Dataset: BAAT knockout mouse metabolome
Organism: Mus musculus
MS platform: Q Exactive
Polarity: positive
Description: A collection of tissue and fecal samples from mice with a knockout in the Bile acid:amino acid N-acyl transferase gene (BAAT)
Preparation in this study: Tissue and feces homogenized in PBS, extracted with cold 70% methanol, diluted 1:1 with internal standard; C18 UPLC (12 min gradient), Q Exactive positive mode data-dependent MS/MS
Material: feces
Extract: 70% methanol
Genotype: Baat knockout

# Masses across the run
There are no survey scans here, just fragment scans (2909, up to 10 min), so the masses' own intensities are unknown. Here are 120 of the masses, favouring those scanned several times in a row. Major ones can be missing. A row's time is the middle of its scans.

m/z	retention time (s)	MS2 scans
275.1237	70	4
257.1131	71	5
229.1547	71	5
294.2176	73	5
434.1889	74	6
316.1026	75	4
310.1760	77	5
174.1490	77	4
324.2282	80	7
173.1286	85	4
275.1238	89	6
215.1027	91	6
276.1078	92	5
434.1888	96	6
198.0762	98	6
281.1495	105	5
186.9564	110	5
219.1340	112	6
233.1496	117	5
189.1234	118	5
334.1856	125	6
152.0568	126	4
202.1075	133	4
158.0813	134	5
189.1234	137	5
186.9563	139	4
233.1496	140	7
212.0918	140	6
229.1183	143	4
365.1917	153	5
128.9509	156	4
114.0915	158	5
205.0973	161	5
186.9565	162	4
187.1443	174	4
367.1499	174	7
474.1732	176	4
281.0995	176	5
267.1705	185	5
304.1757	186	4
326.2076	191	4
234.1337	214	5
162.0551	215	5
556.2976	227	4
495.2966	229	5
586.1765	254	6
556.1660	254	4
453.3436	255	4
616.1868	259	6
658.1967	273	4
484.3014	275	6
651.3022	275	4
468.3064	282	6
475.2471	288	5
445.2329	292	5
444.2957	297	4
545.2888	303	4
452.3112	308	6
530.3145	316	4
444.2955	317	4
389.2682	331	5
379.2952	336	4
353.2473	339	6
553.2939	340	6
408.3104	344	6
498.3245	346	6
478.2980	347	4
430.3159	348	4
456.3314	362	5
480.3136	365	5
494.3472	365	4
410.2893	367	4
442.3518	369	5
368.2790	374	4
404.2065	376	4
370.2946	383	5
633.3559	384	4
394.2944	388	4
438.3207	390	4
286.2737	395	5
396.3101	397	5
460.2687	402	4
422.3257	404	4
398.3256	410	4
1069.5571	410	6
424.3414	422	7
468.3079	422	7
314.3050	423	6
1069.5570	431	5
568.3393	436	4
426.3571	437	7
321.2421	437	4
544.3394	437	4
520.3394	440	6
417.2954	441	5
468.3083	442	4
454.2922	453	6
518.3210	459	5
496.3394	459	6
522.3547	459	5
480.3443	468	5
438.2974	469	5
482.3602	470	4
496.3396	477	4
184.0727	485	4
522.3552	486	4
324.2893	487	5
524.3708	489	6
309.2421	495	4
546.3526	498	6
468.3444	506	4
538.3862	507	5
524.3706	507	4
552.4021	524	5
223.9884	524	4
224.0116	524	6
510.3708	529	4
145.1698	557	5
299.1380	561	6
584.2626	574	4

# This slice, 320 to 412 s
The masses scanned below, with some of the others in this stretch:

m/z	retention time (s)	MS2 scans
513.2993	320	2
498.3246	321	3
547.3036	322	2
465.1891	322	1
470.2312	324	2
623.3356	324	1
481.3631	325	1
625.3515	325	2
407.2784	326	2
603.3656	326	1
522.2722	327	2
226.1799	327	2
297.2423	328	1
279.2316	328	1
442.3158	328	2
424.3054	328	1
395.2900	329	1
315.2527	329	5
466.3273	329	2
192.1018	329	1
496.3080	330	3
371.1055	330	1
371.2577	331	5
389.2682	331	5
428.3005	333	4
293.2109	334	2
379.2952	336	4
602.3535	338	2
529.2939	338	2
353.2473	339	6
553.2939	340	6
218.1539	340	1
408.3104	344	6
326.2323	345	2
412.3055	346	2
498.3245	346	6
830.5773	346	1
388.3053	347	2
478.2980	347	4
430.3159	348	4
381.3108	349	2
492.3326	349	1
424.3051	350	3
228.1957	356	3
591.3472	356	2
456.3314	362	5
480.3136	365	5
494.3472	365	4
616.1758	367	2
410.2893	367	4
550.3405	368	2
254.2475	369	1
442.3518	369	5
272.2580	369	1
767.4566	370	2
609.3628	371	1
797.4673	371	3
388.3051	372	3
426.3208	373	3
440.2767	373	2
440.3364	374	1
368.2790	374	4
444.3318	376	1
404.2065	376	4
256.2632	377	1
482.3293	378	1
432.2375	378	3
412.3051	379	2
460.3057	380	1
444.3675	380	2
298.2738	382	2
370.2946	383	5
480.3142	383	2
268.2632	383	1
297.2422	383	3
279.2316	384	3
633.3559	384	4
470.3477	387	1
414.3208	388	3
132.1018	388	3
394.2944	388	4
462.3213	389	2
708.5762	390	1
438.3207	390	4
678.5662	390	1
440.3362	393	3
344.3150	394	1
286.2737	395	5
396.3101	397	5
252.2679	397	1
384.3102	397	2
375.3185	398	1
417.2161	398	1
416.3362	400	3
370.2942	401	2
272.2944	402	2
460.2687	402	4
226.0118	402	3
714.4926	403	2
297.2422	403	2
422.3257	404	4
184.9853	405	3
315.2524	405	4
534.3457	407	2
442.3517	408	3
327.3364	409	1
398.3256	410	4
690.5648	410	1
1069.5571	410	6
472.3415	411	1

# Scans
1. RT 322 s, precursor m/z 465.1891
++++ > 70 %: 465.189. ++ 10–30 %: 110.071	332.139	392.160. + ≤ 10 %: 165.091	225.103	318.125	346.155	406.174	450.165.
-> By mass alone: 110.071 C5H8N3+.

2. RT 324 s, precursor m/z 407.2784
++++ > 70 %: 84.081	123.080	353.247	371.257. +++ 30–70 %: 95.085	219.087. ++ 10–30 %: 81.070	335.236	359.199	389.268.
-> Losses from the precursor: H2O to 389.268, 2 H2O to 371.257, 3 H2O to 353.247. By mass alone: 123.080 C8H11O+, 95.085 C7H11+, 84.081 C5H10N+, 81.070 C6H9+.

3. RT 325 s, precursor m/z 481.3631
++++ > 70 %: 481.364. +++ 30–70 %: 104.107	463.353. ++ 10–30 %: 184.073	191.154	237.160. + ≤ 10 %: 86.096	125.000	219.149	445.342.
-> The ion is C27H49N2O5+. Confidence 0.98.
Annotated peaks:
- 481.364 C27H49N2O5+ (precursor)
- 463.353 C27H47N2O4+
- 445.342 C27H45N2O3+
- 237.160 C13H21N2O2+
- 219.149 C13H19N2O+
- 191.154 C12H19N2+
- 104.107 C5H14NO+
- 86.096 C5H12N+

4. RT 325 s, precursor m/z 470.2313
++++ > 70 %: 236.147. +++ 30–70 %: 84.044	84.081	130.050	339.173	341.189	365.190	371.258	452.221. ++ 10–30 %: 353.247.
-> Losses from the precursor: H2O to 452.221, C5H7NO3 to 341.189. Tentative formulas, best first: C22H36N3O6S+, score 0.67. Top candidate: [M+H]+ of C22H35N3O6S. Assuming C22H36N3O6S+: fragment formulas: 452.221 C22H34N3O5S+, 365.190 C19H29N2O3S+, 341.189 C17H29N2O3S+, 339.173 C17H27N2O3S+, 236.147 C14H22NS+, 130.050 C5H8NO3+, 84.081 C5H10N+, 84.044 C4H6NO+.

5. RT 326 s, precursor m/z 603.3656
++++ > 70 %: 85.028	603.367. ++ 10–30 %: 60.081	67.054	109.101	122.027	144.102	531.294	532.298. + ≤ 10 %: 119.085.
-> By mass alone: 144.102 C7H14NO2+, 119.085 C9H11+, 109.101 C8H13+, 85.028 C4H5O2+, 67.054 C5H7+, 60.081 C3H10N+.

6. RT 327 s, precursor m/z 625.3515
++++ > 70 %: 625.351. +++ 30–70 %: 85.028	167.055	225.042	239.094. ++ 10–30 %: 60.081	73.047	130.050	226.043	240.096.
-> By mass alone: 130.050 C5H8NO3+, 85.028 C4H5O2+, 60.081 C3H10N+.

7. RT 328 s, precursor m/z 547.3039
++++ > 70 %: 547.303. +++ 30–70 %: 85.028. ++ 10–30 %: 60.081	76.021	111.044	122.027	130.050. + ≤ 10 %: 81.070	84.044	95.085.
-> Tentative formulas, best first: C26H47N2O8S+, score 0.54. Assuming C26H47N2O8S+: fragment formulas: 130.050 C5H8NO3+, 122.027 C3H8NO2S+, 111.044 C6H7O2+, 95.085 C7H11+, 85.028 C4H5O2+, 84.044 C4H6NO+, 81.070 C6H9+, 76.021 C2H6NS+, 60.081 C3H10N+.

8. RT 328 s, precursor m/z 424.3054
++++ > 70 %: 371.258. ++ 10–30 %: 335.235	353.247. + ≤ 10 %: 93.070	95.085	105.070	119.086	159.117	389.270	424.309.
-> Tentative: 3-Dehydrocholic acid (C24H38O5, [M+NH4]+), CC(CCC(=O)O)C1CCC2C3C(O)CC4CC(=O)CCC4(C)C3CC(O)C12C, or a close isomer.
Annotated peaks:
- 424.309 C24H42NO5+ (precursor)
- 371.258 C24H35O3+
- 353.247 C24H33O2+
- 159.117 C12H15+
- 119.086 C9H11+
- 105.070 C8H9+
- 95.085 C7H11+
- 93.070 C7H9+

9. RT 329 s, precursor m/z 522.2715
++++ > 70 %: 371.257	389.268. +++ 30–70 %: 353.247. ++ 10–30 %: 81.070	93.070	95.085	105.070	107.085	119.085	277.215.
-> Likely formula C24H40O9S ([M+NH4]+, ion C24H44NO9S+). Confidence 0.73. Likely class: Steroids and steroid derivatives.
Annotated peaks:
- 277.215 C18H29O2+
- 119.085 C9H11+
- 107.085 C8H11+
- 105.070 C8H9+
- 95.085 C7H11+
- 93.070 C7H9+
- 81.070 C6H9+

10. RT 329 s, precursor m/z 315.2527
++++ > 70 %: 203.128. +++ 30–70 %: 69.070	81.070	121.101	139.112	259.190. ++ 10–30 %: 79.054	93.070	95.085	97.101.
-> Likely Dibutyl sebacate, CCCCOC(=O)CCCCCCCCC(=O)OCCCC (C18H34O4, [M+H]+). Confidence 0.90. Likely class: Fatty Acyls.
Chance of each structure for C18H34O4 [M+H]+:
- Dibutyl sebacate, CCCCOC(=O)CCCCCCCCC(=O)OCCCC 90%
- not listed 10%
Annotated peaks:
- 259.190 C14H27O4+
- 203.128 C10H19O4+
- 139.112 C9H15O+
- 121.101 C9H13+
- 97.101 C7H13+
- 95.085 C7H11+
- 93.070 C7H9+
- 81.070 C6H9+
- 79.054 C6H7+
- 69.070 C5H9+

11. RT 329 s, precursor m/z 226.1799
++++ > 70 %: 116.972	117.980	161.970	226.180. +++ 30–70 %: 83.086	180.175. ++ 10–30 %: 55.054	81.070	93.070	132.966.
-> Tentative composition C13H24NO2+. Much of the strong signal is not assigned to this ion.

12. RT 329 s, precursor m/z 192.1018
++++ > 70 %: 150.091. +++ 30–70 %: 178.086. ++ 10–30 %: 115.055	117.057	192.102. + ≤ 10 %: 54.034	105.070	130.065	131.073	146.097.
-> The ion is C11H14NO2+. Confidence 1.00. Likely class: Pyridines and derivatives.
Annotated peaks:
- 192.102 C11H14NO2+ (precursor)
- 178.086 C10H12NO2+
- 150.091 C9H12NO+
- 117.057 C8H7N+•
- 115.055 C9H7+
- 105.070 C8H9+

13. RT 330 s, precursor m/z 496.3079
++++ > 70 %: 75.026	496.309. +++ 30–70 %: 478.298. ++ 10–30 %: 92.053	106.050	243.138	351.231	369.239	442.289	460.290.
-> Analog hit: a known compound | CSCCNC1CCC2(C)C(C1)CC(O)C1C2CC(O)C2(C)C(C(C)CCC(=O)O)CCC12 | [M+H]+ | delta +13.9793 | +O -H2. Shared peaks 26, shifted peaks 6. Formula C27H45NO5S, [M+H]+. The formula is firmer than the structure.
Annotated peaks:
- 496.309 C27H46NO5S+ (precursor)
- 478.298 C27H44NO4S+
- 351.231 C24H31O2+
- 92.053 C3H10NS+
- 75.026 C3H7S+

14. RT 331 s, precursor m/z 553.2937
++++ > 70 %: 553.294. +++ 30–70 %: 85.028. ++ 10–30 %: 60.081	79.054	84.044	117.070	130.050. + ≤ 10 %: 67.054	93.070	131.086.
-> Tentative composition C26H46N2NaO7S+. This ion alone may not settle the call. Confidence 0.89.
Annotated peaks:
- 553.294 C26H46N2NaO7S+ (precursor)
- 131.086 C10H11+
- 130.050 C5H8NO3+
- 117.070 C9H9+
- 93.070 C7H9+
- 85.028 C4H5O2+
- 84.044 C4H6NO+
- 79.054 C6H7+
- 67.054 C5H7+
- 60.081 C3H10N+

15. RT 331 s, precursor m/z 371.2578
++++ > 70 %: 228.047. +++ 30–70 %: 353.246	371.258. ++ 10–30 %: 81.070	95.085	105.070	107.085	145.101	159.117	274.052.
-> Losses from the precursor: H2O to 353.246. By mass alone: 159.117 C12H15+, 145.101 C11H13+, 107.085 C8H11+, 105.070 C8H9+, 95.085 C7H11+, 81.070 C6H9+.

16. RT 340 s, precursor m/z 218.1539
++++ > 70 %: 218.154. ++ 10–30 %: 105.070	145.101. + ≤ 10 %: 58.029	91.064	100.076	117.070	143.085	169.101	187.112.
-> Likely formula C14H19NO ([M+H]+, ion C14H20NO+). Confidence 0.80.
Annotated peaks:
- 218.154 C14H20NO+ (precursor)
- 187.112 C13H15O+
- 169.101 C13H13+
- 145.101 C11H13+
- 143.085 C11H11+
- 117.070 C9H9+
- 105.070 C8H9+
- 100.076 C5H10NO+
- 58.029 C2H4NO+

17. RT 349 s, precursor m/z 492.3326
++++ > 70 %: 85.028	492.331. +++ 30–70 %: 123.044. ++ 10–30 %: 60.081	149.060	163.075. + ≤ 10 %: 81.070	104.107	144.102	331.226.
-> Likely formula C28H45NO6 ([M+H]+, ion C28H46NO6+). Confidence 0.88.
Chance of each structure for C28H45NO6 [M+H]+:
- C[N+](C)(C)CC(CC(=O)[O-])OC(=O)CCCCCC=CCCCCCCCc1cc(O)cc(O)c1 (in silico) 18%
- not listed 82%
Annotated peaks:
- 492.331 C28H46NO6+ (precursor)
- 331.226 C21H31O3+
- 163.075 C10H11O2+
- 149.060 C9H9O2+
- 144.102 C7H14NO2+
- 123.044 C7H7O2+
- 104.107 C5H14NO+
- 85.028 C4H5O2+
- 81.070 C6H9+
- 60.081 C3H10N+

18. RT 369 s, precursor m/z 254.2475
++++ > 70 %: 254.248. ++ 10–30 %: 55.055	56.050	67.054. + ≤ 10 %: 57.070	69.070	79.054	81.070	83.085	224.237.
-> The ion is C16H32NO+. Confidence 1.00.
Annotated peaks:
- 254.248 C16H32NO+ (precursor)
- 224.237 C15H30N+
- 83.085 C6H11+
- 81.070 C6H9+
- 79.054 C6H7+
- 69.070 C5H9+
- 67.054 C5H7+
- 57.070 C4H9+
- 56.050 C3H6N+
- 55.055 C4H7+

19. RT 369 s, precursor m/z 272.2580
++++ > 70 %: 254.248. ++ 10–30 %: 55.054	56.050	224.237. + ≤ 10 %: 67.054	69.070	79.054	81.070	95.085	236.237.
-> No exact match. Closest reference: SPB 17:1;O2 ([M+H]+ 286.2741), shifted by -14.0157 (-CH2). 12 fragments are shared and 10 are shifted. So [M+H]+ of C16H33NO2. Probably one CH2 fewer (demethylated form or lower homolog); the site is not known. The link is tentative.
Annotated peaks:
- 254.248 C16H32NO+
- 236.237 C16H30N+
- 224.237 C15H30N+
- 95.085 C7H11+
- 81.070 C6H9+
- 79.054 C6H7+
- 69.070 C5H9+
- 67.054 C5H7+
- 56.050 C3H6N+
- 55.054 C4H7+

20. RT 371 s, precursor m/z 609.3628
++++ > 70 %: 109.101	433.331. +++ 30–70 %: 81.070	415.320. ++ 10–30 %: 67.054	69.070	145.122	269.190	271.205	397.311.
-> The ion is C33H53O10+. Confidence 0.95. Likely class: Steroids and steroid derivatives.
Annotated peaks:
- 433.331 C27H45O4+
- 415.320 C27H43O3+
- 397.311 C27H41O2+
- 271.205 C19H27O+
- 269.190 C19H25O+
- 145.122 C8H17O2+
- 109.101 C8H13+
- 81.070 C6H9+
- 69.070 C5H9+
- 67.054 C5H7+

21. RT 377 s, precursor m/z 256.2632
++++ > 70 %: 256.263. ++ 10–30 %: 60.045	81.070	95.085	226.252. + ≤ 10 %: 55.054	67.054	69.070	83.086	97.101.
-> The ion is C16H34NO+. Confidence 1.00.
Annotated peaks:
- 256.263 C16H34NO+ (precursor)
- 226.252 C15H32N+
- 97.101 C7H13+
- 95.085 C7H11+
- 83.086 C6H11+
- 81.070 C6H9+
- 69.070 C5H9+
- 67.054 C5H7+
- 60.045 C2H6NO+
- 55.054 C4H7+

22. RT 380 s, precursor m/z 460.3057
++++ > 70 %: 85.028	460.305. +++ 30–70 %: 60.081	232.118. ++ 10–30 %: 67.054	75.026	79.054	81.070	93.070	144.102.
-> Tentative formulas, best first: C27H42NO5+, score 0.89. Assuming C27H42NO5+: peaks explained: 232.118 C10H18NO5+, 144.102 C7H14NO2+, 93.070 C7H9+, 85.028 C4H5O2+, 81.070 C6H9+, 79.054 C6H7+, 67.054 C5H7+, 60.081 C3H10N+.

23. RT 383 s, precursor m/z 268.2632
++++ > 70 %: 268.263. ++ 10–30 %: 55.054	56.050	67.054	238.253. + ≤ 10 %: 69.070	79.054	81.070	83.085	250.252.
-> The ion is C17H34NO+. Confidence 1.00.
Annotated peaks:
- 268.263 C17H34NO+ (precursor)
- 250.252 C17H32N+
- 238.253 C16H32N+
- 83.085 C6H11+
- 81.070 C6H9+
- 79.054 C6H7+
- 69.070 C5H9+
- 67.054 C5H7+
- 56.050 C3H6N+
- 55.054 C4H7+

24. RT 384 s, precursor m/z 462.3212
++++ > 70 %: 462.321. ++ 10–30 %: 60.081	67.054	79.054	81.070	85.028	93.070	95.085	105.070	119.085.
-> The ion is C27H44NO5+. Confidence 1.00.
Annotated peaks:
- 462.321 C27H44NO5+ (precursor)
- 119.085 C9H11+
- 105.070 C8H9+
- 95.085 C7H11+
- 93.070 C7H9+
- 85.028 C4H5O2+
- 81.070 C6H9+
- 79.054 C6H7+
- 67.054 C5H7+
- 60.081 C3H10N+

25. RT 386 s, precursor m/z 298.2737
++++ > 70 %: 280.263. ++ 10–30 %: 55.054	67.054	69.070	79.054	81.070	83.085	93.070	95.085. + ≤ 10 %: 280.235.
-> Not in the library, but it fragments like SPB 17:1;O2 offset by +12.0000 = +C. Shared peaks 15, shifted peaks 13. Ion C18H36NO2+, neutral C18H35NO2. The formula is firmer than the structure.
Annotated peaks:
- 280.263 C18H34NO+
- 95.085 C7H11+
- 93.070 C7H9+
- 83.085 C6H11+
- 81.070 C6H9+
- 79.054 C6H7+
- 69.070 C5H9+
- 67.054 C5H7+
- 55.054 C4H7+

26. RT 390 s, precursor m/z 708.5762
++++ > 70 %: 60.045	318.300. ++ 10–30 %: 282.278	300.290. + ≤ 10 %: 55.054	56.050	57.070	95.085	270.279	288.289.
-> Tentative composition C42H78NO7+. Confidence 0.62.
Chance of each structure for C42H77NO7 [M+H]+:
- CCCCCCCCCCCCCCC(O)C(O)C(CO)NC(=O)CCC(C)C1CCC2C3C(O)CC4CC(O)CCC4(C)C3CC(O)C12C (in silico) 11%
- CCCCCCCCCCCCCCC(O)C(O)C(CO)NC(=O)CCC(C)C1CCC2C3C(O)C(O)C4CC(O)CCC4(C)C3CCC12C (in silico) 5%
- not listed 84%
Annotated peaks:
- 318.300 C18H40NO3+
- 300.290 C18H38NO2+
- 288.289 C17H38NO2+
- 282.278 C18H36NO+
- 270.279 C17H36NO+
- 95.085 C7H11+
- 60.045 C2H6NO+
- 56.050 C3H6N+

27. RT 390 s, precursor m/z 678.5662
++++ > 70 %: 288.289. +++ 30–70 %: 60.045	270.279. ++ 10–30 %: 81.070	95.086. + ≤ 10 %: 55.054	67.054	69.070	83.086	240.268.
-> Tentative composition C41H76NO6+. Confidence 0.59.
Annotated peaks:
- 288.289 C17H38NO2+
- 270.279 C17H36NO+
- 240.268 C16H34N+
- 95.086 C7H11+
- 83.086 C6H11+
- 81.070 C6H9+
- 69.070 C5H9+
- 67.054 C5H7+
- 60.045 C2H6NO+
- 55.054 C4H7+

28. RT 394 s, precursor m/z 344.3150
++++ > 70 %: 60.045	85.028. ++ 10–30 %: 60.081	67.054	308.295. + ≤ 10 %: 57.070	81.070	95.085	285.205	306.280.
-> Likely formula C20H41NO3 ([M+H]+, ion C20H42NO3+). Confidence 0.92.
Annotated peaks:
- 308.295 C20H38NO+
- 85.028 C4H5O2+
- 67.054 C5H7+
- 60.081 C3H10N+
- 60.045 C2H6NO+

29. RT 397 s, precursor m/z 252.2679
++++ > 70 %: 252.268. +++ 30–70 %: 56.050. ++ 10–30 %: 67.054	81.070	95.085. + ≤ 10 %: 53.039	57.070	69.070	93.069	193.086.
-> The ion is C17H34N+. Confidence 0.99.
Annotated peaks:
- 252.268 C17H34N+ (precursor)
- 95.085 C7H11+
- 93.069 C7H9+
- 81.070 C6H9+
- 69.070 C5H9+
- 67.054 C5H7+
- 57.070 C4H9+
- 56.050 C3H6N+
- 53.039 C4H5+

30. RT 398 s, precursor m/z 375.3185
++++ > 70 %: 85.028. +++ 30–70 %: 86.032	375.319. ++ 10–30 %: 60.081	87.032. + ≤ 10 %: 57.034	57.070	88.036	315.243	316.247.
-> By mass alone: 85.028 C4H5O2+, 60.081 C3H10N+.

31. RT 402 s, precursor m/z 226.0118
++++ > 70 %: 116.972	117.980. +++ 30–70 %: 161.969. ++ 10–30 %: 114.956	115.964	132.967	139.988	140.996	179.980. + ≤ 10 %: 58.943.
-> Reads as inorganic or metal-containing ion. Confidence 0.80.

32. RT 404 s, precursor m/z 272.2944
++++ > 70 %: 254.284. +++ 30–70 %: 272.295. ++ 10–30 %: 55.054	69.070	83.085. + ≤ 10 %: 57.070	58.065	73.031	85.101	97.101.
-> A weak lead: SPB 17:0;O, C17H37NO, [M+H]+. Confidence 0.80.
Annotated peaks:
- 272.295 C17H38NO+ (precursor)
- 254.284 C17H36N+
- 97.101 C7H13+
- 85.101 C6H13+
- 83.085 C6H11+
- 69.070 C5H9+
- 58.065 C3H8N+
- 57.070 C4H9+
- 55.054 C4H7+

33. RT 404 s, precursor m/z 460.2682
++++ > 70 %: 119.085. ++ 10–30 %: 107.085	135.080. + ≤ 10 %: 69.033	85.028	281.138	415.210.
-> Tentative composition C26H38NO6+. This scan alone may not settle the call. Confidence 0.68.
Annotated peaks:
- 415.210 C24H31O6+
- 281.138 C15H21O5+
- 135.080 C9H11O+
- 119.085 C9H11+
- 107.085 C8H11+
- 69.033 C4H5O+

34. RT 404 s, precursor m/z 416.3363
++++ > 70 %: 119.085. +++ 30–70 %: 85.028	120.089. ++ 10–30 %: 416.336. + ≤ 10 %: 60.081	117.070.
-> Tentative composition C23H46NO5+. This ion alone may not settle the call. Confidence 0.56.
Annotated peaks:
- 416.336 C23H46NO5+ (precursor)
- 119.085 C9H11+
- 85.028 C4H5O2+

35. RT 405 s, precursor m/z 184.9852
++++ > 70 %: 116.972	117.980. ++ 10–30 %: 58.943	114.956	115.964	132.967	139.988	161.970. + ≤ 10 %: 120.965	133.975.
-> Reads as inorganic or metal-containing ion. Confidence 0.80.

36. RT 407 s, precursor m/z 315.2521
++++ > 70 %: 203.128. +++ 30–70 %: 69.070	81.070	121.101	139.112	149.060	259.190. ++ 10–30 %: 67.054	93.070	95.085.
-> Likely Dibutyl sebacate, CCCCOC(=O)CCCCCCCCC(=O)OCCCC (C18H34O4, [M+H]+). Confidence 0.88. Likely class: Fatty Acyls.
Chance of each structure for C18H34O4 [M+H]+:
- Dibutyl sebacate, CCCCOC(=O)CCCCCCCCC(=O)OCCCC 88%
- not listed 12%
Annotated peaks:
- 259.190 C14H27O4+
- 203.128 C10H19O4+
- 139.112 C9H15O+
- 121.101 C9H13+
- 95.085 C7H11+
- 93.070 C7H9+
- 81.070 C6H9+
- 69.070 C5H9+
- 67.054 C5H7+

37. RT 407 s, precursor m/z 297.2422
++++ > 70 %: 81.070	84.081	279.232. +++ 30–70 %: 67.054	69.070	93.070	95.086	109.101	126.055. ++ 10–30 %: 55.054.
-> Losses from the precursor: H2O to 279.232. By mass alone: 109.101 C8H13+, 95.086 C7H11+, 93.070 C7H9+, 84.081 C5H10N+, 81.070 C6H9+, 69.070 C5H9+, 67.054 C5H7+, 55.054 C4H7+.

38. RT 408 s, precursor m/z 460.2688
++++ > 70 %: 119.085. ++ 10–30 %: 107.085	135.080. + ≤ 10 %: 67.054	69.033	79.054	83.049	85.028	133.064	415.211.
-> Tentative composition C26H38NO6+. This scan alone may not settle the call. Confidence 0.70.
Annotated peaks:
- 415.211 C24H31O6+
- 135.080 C9H11O+
- 119.085 C9H11+
- 107.085 C8H11+
- 85.028 C4H5O2+
- 69.033 C4H5O+

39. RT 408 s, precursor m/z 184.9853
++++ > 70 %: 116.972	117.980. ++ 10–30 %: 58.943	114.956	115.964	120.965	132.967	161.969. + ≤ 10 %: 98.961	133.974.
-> Reads as inorganic or metal-containing ion. Confidence 0.80.

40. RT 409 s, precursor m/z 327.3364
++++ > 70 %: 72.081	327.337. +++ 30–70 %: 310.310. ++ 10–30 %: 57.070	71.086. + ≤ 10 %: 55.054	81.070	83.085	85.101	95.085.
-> [M+H]+ of palmitoylputrescine (C20H42N2O); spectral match. C(C)CCCCCCCCCCCCCC(=O)NCCCCN Branching and double-bond position are not determined by this spectrum. Compound class: Lipids and lipid-like molecules / Fatty Acyls.
Annotated peaks:
- 327.337 C20H43N2O+ (precursor)
- 310.310 C20H40NO+
- 95.085 C7H11+
- 85.101 C6H13+
- 83.085 C6H11+
- 81.070 C6H9+
- 72.081 C4H10N+
- 71.086 C5H11+
- 57.070 C4H9+
- 55.054 C4H7+

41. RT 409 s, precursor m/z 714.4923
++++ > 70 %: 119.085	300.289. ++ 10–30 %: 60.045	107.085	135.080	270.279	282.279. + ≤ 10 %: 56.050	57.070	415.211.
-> Tentative formulas, best first: C42H68NO8+, score 0.62. Top candidate: [M+H]+ of C42H67NO8. Assuming C42H68NO8+: assigned ions: 415.211 C24H31O6+, 300.289 C18H38NO2+, 282.279 C18H36NO+, 270.279 C17H36NO+, 135.080 C9H11O+, 119.085 C9H11+, 107.085 C8H11+, 60.045 C2H6NO+, 57.070 C4H9+, 56.050 C3H6N+.

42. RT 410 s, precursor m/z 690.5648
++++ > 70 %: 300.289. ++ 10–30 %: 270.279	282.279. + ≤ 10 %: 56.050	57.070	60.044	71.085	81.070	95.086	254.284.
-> Tentative formulas, best first: C42H76NO6+, score 0.62. Assuming C42H76NO6+: fragments: 300.289 C18H38NO2+, 282.279 C18H36NO+, 270.279 C17H36NO+, 254.284 C17H36N+, 95.086 C7H11+, 81.070 C6H9+, 71.085 C5H11+, 57.070 C4H9+.

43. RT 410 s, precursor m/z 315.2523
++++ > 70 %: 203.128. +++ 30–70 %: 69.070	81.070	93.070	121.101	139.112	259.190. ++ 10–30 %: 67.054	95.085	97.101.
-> Likely Dibutyl sebacate, CCCCOC(=O)CCCCCCCCC(=O)OCCCC (C18H34O4, [M+H]+). Confidence 0.89. Likely class: Fatty Acyls.
Chance of each structure for C18H34O4 [M+H]+:
- Dibutyl sebacate, CCCCOC(=O)CCCCCCCCC(=O)OCCCC 89%
- not listed 11%
Annotated peaks:
- 259.190 C14H27O4+
- 203.128 C10H19O4+
- 139.112 C9H15O+
- 121.101 C9H13+
- 97.101 C7H13+
- 95.085 C7H11+
- 93.070 C7H9+
- 81.070 C6H9+
- 69.070 C5H9+
- 67.054 C5H7+

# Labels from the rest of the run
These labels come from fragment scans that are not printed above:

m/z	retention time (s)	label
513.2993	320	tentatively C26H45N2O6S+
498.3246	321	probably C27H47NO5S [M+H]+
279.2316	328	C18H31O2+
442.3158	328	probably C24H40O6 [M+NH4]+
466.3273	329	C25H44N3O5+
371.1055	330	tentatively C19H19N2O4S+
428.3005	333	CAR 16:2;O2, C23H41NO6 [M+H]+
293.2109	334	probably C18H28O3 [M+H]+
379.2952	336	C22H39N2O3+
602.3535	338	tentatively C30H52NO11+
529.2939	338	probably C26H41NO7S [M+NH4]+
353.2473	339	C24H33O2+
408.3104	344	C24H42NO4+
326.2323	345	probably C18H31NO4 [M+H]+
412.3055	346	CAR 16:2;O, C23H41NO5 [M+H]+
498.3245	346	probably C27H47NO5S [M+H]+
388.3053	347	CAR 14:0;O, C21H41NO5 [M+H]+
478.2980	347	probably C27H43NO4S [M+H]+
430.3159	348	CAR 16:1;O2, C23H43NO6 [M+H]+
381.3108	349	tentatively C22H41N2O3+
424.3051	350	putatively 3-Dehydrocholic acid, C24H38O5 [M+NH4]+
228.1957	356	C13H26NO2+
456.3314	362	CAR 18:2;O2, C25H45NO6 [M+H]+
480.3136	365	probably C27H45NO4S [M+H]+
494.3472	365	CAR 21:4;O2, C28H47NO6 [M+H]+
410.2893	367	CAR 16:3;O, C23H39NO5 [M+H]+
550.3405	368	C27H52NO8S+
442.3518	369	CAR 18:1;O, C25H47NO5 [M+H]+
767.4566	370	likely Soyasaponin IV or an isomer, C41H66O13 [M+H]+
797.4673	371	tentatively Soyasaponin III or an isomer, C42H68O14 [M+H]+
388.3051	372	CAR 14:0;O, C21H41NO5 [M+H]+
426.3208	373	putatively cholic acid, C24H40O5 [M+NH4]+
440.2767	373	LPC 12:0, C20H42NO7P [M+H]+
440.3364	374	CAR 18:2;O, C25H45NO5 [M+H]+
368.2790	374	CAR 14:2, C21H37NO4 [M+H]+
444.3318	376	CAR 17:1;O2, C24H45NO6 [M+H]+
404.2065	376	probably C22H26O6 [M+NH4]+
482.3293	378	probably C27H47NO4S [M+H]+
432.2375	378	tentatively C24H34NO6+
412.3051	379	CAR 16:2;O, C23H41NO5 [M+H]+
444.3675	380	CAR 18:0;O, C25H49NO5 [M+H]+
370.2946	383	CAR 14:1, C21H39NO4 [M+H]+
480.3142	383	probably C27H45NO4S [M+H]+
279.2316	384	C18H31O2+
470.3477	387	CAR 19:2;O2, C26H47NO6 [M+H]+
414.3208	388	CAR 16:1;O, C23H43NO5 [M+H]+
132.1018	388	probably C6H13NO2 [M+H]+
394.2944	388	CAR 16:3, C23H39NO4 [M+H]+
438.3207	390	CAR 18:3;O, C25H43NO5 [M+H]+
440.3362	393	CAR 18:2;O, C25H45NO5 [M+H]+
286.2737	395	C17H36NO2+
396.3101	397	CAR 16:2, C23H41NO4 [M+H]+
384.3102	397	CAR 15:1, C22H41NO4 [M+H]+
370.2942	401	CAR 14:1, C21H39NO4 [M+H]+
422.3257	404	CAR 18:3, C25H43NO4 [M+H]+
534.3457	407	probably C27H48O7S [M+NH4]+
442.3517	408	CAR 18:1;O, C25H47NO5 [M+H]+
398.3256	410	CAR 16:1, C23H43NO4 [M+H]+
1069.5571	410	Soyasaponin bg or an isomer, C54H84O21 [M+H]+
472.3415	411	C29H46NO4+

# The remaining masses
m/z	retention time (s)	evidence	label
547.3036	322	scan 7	unassigned
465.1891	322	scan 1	unassigned
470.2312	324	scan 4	unassigned
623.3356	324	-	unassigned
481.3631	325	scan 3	C27H49N2O5+
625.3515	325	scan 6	unassigned
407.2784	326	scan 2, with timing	probably [M+H]+ of the molecule that gives 424.3054 (tentatively 3-Dehydrocholic acid or an isomer)
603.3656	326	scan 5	unassigned
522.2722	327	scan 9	probably C24H40O9S [M+NH4]+
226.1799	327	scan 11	tentatively C13H24NO2+ (the spectrum may be mixed)
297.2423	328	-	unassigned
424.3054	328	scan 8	tentatively 3-Dehydrocholic acid or an isomer, C24H38O5 [M+NH4]+
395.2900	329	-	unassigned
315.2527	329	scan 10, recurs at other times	likely Dibutyl sebacate, C18H34O4 [M+H]+, usually a lab contaminant (perhaps background, or a peak's tail)
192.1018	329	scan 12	C11H14NO2+
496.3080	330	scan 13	probably C27H45NO5S [M+H]+
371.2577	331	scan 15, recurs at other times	unassigned (perhaps background, or a peak's tail)
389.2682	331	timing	probably [M+H-H2O]+ of the molecule that gives 424.3054 (tentatively 3-Dehydrocholic acid or an isomer)
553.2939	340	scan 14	tentatively C26H46N2NaO7S+
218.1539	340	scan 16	probably C14H19NO [M+H]+
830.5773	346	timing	probably [2M+NH4]+ of the molecule that gives 424.3051 (putatively 3-Dehydrocholic acid)
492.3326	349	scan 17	probably C28H45NO6 [M+H]+
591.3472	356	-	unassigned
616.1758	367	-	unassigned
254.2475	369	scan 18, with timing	probably [M+H-H2O]+ of the molecule that gives 272.2580 (C16H33NO2)
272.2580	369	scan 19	probably C16H33NO2 [M+H]+
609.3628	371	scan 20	C33H53O10+
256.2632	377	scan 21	C16H34NO+
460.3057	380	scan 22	unassigned
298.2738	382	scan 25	C18H36NO2+
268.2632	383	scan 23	C17H34NO+
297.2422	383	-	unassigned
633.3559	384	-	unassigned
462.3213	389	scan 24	C27H44NO5+
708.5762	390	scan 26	tentatively C42H78NO7+
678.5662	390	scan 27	tentatively C41H76NO6+
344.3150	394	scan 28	probably C20H41NO3 [M+H]+
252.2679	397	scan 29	C17H34N+
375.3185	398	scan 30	unassigned
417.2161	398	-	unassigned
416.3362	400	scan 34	tentatively C23H46NO5+
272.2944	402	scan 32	tentatively SPB 17:0;O, C17H37NO [M+H]+
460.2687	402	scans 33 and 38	tentatively C26H38NO6+
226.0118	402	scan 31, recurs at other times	probably an inorganic or metal-containing ion (perhaps background, or a peak's tail)
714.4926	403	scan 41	unassigned
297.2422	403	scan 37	unassigned
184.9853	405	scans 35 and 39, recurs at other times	probably an inorganic or metal-containing ion (perhaps background, or a peak's tail)
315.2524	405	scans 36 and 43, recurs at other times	likely Dibutyl sebacate, C18H34O4 [M+H]+, usually a lab contaminant (perhaps background, or a peak's tail)
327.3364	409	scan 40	putatively palmitoylputrescine or an isomer, C20H42N2O [M+H]+
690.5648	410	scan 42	unassigned

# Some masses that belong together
- At 328 s, 3 masses probably come from one molecule, tentatively 3-Dehydrocholic acid or an isomer (C24H38O5): 424.3054 [M+NH4]+, 407.2784 [M+H]+ and 389.2682 [M+H-H2O]+.
- At 350 s, 2 masses probably come from one molecule, putatively 3-Dehydrocholic acid (C24H38O5): 424.3051 [M+NH4]+ and 830.5773 [2M+NH4]+.
- At 369 s, 2 masses probably come from one molecule, C16H33NO2: 272.2580 [M+H]+ and 254.2475 [M+H-H2O]+.